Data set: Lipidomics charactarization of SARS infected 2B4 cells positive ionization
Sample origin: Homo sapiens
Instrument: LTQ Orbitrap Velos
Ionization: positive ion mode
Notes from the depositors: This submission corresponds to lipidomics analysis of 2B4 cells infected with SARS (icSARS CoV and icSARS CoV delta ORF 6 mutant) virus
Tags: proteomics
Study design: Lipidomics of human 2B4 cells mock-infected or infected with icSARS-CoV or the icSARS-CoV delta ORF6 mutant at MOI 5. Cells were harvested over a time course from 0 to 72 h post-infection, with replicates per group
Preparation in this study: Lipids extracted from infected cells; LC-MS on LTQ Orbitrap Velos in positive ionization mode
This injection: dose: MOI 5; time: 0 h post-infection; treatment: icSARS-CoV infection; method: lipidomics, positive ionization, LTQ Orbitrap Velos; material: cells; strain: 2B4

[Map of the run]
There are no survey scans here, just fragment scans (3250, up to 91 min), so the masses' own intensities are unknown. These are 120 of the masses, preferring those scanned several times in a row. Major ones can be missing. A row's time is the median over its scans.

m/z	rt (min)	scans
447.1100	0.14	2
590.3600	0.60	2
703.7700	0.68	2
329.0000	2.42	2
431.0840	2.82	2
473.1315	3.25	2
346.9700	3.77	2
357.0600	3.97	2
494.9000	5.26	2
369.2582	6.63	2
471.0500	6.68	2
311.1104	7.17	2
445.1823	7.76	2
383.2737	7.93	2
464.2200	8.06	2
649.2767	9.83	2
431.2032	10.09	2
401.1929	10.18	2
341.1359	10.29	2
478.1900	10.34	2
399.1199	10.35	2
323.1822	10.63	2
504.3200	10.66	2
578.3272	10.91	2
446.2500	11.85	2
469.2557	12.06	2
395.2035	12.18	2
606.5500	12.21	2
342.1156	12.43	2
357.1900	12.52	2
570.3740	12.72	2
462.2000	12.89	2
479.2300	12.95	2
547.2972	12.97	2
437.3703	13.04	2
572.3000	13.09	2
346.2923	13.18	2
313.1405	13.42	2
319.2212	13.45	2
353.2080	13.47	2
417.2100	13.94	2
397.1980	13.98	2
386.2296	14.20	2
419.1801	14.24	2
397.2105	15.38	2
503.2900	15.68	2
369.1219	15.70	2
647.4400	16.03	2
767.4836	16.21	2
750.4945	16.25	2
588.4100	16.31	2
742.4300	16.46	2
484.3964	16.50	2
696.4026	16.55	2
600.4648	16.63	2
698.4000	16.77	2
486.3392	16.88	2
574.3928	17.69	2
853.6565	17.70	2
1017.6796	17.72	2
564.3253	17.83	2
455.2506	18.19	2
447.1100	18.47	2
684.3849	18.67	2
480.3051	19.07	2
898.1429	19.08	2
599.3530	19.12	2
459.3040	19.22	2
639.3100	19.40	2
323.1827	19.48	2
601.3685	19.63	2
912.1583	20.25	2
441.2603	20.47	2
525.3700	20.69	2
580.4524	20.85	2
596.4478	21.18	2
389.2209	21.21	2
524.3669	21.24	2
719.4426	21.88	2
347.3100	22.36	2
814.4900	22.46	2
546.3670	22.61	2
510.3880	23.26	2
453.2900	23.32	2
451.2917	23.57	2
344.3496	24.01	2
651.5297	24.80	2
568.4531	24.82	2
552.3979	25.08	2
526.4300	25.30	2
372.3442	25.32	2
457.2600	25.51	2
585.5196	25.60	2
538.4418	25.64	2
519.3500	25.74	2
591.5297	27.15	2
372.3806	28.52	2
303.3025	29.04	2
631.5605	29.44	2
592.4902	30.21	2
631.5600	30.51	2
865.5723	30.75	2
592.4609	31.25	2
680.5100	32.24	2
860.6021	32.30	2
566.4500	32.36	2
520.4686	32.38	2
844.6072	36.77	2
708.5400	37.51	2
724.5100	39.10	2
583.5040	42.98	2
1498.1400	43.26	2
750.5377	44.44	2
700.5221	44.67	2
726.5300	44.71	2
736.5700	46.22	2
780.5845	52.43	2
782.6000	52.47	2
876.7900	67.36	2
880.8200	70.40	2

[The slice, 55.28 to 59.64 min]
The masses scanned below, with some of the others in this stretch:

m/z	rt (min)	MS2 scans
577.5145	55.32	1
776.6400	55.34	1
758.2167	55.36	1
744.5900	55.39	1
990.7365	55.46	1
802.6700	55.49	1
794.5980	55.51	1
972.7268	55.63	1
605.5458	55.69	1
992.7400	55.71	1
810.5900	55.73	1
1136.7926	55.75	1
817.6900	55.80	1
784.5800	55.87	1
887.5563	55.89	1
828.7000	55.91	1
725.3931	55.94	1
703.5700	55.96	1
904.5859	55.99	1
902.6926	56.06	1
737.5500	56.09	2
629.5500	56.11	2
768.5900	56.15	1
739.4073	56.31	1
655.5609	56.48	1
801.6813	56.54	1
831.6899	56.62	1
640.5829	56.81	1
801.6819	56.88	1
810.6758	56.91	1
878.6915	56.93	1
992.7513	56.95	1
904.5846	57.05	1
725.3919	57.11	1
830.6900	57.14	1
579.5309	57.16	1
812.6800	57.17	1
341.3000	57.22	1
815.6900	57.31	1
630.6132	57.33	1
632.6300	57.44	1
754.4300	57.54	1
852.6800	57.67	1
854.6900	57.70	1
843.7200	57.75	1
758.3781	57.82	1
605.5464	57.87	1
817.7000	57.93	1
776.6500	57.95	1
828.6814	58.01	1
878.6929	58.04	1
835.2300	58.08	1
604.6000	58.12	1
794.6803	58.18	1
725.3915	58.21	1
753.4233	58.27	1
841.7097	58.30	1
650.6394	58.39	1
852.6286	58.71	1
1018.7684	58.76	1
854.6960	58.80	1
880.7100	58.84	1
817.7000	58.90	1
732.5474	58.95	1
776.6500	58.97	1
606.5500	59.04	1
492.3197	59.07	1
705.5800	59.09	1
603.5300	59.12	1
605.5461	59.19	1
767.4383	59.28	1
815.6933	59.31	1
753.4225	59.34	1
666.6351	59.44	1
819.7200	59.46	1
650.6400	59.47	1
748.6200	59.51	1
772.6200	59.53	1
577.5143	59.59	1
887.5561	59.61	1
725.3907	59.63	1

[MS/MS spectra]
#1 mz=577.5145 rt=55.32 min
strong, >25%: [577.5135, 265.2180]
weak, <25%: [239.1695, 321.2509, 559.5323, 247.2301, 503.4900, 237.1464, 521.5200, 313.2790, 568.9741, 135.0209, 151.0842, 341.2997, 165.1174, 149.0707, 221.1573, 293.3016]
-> Best ion formula, uncertain: C37H69O4+. A better scan would help confirm this.

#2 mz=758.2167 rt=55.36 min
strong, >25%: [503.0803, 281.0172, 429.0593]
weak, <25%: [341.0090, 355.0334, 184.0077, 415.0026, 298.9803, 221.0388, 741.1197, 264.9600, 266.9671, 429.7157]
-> Reads as siloxane background ion. A better scan would help confirm this.

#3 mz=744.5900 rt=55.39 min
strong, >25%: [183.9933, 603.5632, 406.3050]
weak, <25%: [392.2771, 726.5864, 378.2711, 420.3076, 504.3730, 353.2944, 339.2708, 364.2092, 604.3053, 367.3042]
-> Best ion formula, uncertain: C42H83NO7P+. A better scan would help confirm this.

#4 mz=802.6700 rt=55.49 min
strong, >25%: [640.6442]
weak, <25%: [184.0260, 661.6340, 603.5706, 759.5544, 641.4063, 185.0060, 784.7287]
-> Tentatively the lipid HexCer 40:0;O3 (C46H91NO9, [M+H]+). A better scan would help confirm this.

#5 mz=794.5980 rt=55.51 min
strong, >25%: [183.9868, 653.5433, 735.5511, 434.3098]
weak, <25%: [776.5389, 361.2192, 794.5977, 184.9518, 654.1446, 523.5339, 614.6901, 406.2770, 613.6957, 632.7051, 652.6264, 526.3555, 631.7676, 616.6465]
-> Best ion formula, uncertain: C46H85NO7P+.

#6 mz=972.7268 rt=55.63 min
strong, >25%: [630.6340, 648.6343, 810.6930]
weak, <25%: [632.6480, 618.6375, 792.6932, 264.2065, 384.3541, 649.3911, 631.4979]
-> Ion formula C54H102NO13+; adduct and structure open. Class: Sphingolipids. A better scan would help confirm this.

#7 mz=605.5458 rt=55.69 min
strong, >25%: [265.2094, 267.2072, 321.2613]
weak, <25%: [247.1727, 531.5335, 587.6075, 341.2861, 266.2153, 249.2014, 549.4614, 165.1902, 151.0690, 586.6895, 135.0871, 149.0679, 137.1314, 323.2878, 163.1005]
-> Best ion formula, uncertain: C39H73O4+. A better scan would help confirm this.

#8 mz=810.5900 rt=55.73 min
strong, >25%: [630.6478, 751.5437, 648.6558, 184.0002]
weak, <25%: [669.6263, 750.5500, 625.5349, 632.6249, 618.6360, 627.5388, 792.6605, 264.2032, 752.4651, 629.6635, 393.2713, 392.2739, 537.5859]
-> Tentatively the lipid PC 38:4 (C46H84NO8P, [M+H]+). A better scan would help confirm this.

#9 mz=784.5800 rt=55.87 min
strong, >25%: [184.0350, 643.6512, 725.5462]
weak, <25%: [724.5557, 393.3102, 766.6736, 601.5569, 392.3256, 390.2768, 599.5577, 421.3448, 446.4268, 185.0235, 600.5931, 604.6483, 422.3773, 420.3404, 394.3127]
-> Probably PC 36:3, C44H82NO8P, as [M+H]+.

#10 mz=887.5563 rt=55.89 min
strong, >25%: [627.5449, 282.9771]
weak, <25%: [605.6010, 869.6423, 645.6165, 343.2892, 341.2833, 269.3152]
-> C45H85NaO13P+; most likely C45H85O13P as [M+Na]+. No structure assigned. Class: Glycerophospholipids. A better scan would help confirm this.

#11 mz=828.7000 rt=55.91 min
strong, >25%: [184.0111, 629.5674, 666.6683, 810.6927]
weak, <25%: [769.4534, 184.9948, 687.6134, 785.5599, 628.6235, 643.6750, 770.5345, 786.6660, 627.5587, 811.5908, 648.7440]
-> Precursor loses H2O to 810.6927. Best ion formula, uncertain: C52H94NO6+.

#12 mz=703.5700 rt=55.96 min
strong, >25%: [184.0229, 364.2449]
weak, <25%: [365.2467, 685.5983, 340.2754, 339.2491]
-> Formula candidates: C39H80N2O6P+ 0.53. Top candidate: [M+H]+ of C39H79N2O6P. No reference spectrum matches.

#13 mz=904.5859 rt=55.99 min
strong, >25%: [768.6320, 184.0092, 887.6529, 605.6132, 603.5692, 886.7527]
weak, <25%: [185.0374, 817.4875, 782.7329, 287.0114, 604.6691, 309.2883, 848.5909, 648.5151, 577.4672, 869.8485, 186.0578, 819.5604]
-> Fragment formulas: 848.5909 C45H87NO11P+, 768.6320 C45H86NO8+, 648.5151 C39H70NO6+, 603.5692 C40H75O3+. Best ion formula, uncertain: C47H87NO13P+.

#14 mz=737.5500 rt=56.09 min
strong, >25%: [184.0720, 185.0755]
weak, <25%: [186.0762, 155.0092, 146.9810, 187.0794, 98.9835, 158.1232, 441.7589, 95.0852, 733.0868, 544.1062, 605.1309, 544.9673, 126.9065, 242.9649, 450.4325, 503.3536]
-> Probably SM 37:5;O2, C42H77N2O6P, as [M+H]+.

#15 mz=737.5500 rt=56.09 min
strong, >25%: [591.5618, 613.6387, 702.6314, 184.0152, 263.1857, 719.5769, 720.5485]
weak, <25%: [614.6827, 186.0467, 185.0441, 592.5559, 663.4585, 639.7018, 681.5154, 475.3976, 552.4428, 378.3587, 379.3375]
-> Probably SM 37:5;O2, C42H77N2O6P, as [M+H]+. A better scan would help confirm this.

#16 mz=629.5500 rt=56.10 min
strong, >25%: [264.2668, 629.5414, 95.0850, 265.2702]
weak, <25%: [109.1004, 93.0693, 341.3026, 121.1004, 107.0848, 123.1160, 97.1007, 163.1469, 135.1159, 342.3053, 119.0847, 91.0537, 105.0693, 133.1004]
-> Small ions: 121.1004 C9H13+, 109.1004 C8H13+, 107.0848 C8H11+, 95.0850 C7H11+, 93.0693 C7H9+. Formula: undetermined. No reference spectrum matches.

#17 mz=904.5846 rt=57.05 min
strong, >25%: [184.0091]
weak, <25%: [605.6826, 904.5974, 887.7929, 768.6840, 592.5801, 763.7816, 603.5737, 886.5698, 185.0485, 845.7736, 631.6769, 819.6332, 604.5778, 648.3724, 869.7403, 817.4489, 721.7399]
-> Best ion formula, uncertain: C47H87NO13P+. A better scan would help confirm this.

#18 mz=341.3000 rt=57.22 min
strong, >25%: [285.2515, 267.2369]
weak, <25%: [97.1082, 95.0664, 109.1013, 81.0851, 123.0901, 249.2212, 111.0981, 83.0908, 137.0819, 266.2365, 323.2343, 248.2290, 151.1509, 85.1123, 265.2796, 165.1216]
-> Small ions: 123.0901 C7H11N2+, 109.1013 C8H13+. Formula: undetermined. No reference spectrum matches.

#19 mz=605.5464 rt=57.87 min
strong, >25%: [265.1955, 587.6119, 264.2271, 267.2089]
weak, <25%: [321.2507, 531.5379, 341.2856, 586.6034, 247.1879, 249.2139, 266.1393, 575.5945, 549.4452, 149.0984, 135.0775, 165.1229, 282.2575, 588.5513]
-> Best ion formula, uncertain: C39H73O4+. A better scan would help confirm this.

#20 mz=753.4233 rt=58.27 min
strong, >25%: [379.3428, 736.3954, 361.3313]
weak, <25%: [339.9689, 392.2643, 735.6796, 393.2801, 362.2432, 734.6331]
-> Precursor loses NH3 to 736.3954. Formula candidates: C40H62N2NaO10+ 0.28. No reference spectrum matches.

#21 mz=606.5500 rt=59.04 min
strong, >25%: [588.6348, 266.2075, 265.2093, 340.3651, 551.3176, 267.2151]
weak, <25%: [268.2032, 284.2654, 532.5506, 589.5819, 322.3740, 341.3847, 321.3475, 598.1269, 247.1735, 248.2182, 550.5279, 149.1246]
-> Precursor loses C2H2O3 to 532.5506. Best ion formula, uncertain: C39H73O4+. The selected precursor is its M+1 isotope peak.

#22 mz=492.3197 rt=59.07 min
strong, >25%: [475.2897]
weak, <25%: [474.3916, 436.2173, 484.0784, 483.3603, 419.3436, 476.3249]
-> Best ion formula, uncertain: C28H47NO4P+. This ion alone may not settle the call.

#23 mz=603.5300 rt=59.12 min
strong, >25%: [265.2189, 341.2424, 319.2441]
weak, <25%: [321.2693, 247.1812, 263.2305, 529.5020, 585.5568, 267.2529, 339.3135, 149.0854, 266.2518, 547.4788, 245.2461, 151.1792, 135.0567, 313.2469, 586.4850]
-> Best ion formula, uncertain: C39H71O4+.

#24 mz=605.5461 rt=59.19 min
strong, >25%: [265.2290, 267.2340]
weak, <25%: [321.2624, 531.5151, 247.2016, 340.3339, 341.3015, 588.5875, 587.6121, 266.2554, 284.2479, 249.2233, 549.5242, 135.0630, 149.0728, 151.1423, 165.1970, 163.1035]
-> Ion formula C39H73O4+; adduct and structure open. A better scan would help confirm this.

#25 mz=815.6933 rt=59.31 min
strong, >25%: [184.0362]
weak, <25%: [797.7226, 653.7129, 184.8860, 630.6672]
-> Probably SM 42:1;O2, C47H96N2O6P, as [M]+.

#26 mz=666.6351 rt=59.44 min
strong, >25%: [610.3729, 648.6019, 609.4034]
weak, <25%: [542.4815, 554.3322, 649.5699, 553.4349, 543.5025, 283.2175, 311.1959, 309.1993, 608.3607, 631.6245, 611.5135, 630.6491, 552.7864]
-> Best ion formula, uncertain: C42H84NO4+. Much of the strong signal is not assigned to this ion.

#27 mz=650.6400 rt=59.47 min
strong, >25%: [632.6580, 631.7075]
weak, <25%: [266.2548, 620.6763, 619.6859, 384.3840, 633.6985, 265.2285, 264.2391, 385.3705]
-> Reads as inorganic or metal-containing ion.

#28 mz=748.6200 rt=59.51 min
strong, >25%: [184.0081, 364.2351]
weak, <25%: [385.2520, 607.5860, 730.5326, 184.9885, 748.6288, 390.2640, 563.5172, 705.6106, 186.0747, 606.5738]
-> Best ion formula, uncertain: C42H87NO7P+. A better scan would help confirm this.

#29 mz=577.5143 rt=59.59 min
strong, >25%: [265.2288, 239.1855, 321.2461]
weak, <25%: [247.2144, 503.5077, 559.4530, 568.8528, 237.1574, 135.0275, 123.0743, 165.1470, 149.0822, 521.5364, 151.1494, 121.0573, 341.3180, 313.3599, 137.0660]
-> Best ion formula, uncertain: C37H69O4+. A better scan would help confirm this.

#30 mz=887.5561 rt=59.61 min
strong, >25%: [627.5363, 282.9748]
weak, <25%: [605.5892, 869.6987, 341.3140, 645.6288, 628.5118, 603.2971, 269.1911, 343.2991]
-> Best ion formula, uncertain: C47H84O13P+. A better scan would help confirm this.

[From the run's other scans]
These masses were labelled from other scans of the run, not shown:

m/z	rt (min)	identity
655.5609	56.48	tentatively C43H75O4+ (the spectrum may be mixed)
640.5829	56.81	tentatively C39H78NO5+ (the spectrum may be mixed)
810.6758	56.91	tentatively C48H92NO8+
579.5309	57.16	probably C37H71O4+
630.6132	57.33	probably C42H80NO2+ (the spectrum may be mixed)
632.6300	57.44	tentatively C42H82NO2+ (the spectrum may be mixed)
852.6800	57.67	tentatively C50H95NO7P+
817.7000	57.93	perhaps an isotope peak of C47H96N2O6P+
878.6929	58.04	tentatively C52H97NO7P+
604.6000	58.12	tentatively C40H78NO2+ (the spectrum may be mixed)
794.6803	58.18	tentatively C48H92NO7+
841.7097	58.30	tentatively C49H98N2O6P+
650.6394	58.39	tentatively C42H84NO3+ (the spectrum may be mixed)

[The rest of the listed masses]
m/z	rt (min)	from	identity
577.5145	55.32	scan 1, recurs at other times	tentatively C37H69O4+ (perhaps background, or a peak's tail)
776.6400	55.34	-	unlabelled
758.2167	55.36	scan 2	probably a siloxane background ion
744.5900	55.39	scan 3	tentatively C42H83NO7P+
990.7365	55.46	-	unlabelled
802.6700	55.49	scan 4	tentatively HexCer 40:0;O3, C46H91NO9 [M+H]+
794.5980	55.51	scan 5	tentatively C46H85NO7P+
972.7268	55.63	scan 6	probably C54H102NO13+
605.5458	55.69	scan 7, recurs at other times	tentatively C39H73O4+ (perhaps background, or a peak's tail)
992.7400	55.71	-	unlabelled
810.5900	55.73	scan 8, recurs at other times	tentatively PC 38:4, C46H84NO8P [M+H]+ (perhaps background, or a peak's tail)
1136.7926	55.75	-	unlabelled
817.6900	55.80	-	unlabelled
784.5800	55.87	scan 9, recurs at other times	likely PC 36:3, C44H82NO8P [M+H]+ (perhaps background, or a peak's tail)
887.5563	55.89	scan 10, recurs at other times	probably C45H85O13P [M+Na]+ (perhaps background, or a peak's tail)
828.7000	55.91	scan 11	tentatively C52H94NO6+
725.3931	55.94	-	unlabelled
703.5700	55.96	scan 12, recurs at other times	unlabelled (perhaps background, or a peak's tail)
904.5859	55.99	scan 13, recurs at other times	tentatively C47H87NO13P+ (perhaps background, or a peak's tail)
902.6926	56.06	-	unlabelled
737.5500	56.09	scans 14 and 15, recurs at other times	likely SM 37:5;O2, C42H77N2O6P [M+H]+ (perhaps background, or a peak's tail)
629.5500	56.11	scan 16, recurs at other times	unlabelled (perhaps background, or a peak's tail)
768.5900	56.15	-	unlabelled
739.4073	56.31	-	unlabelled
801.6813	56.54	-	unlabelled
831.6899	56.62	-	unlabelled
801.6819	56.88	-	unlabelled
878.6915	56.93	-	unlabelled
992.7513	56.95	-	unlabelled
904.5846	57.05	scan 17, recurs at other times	tentatively C47H87NO13P+ (perhaps background, or a peak's tail)
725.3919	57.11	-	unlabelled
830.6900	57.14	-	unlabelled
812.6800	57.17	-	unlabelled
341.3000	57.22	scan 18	unlabelled
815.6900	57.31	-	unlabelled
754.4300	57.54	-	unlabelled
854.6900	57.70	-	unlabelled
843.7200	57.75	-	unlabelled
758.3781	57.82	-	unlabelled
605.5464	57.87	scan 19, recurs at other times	tentatively C39H73O4+ (perhaps background, or a peak's tail)
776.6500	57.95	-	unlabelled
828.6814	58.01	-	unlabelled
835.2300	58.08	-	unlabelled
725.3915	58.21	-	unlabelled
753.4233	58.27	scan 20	unlabelled
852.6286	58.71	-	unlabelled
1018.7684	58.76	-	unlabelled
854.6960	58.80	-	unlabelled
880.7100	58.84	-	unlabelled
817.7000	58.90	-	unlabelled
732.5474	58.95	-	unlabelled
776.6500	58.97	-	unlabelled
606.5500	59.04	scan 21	perhaps an isotope peak of C39H73O4+
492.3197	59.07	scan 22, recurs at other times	tentatively C28H47NO4P+ (perhaps background, or a peak's tail)
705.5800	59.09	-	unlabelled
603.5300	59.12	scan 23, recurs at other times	tentatively C39H71O4+ (perhaps background, or a peak's tail)
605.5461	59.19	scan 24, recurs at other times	probably C39H73O4+ (perhaps background, or a peak's tail)
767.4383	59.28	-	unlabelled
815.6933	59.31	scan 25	likely SM 42:1;O2, C47H96N2O6P [M]+
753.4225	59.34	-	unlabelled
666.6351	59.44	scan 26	tentatively C42H84NO4+ (the spectrum may be mixed)
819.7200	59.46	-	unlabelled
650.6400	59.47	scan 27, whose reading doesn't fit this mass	unlabelled
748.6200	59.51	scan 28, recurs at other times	tentatively C42H87NO7P+ (perhaps background, or a peak's tail)
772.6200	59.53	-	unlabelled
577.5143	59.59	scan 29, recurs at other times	tentatively C37H69O4+ (perhaps background, or a peak's tail)
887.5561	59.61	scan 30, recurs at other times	tentatively C47H84O13P+ (perhaps background, or a peak's tail)
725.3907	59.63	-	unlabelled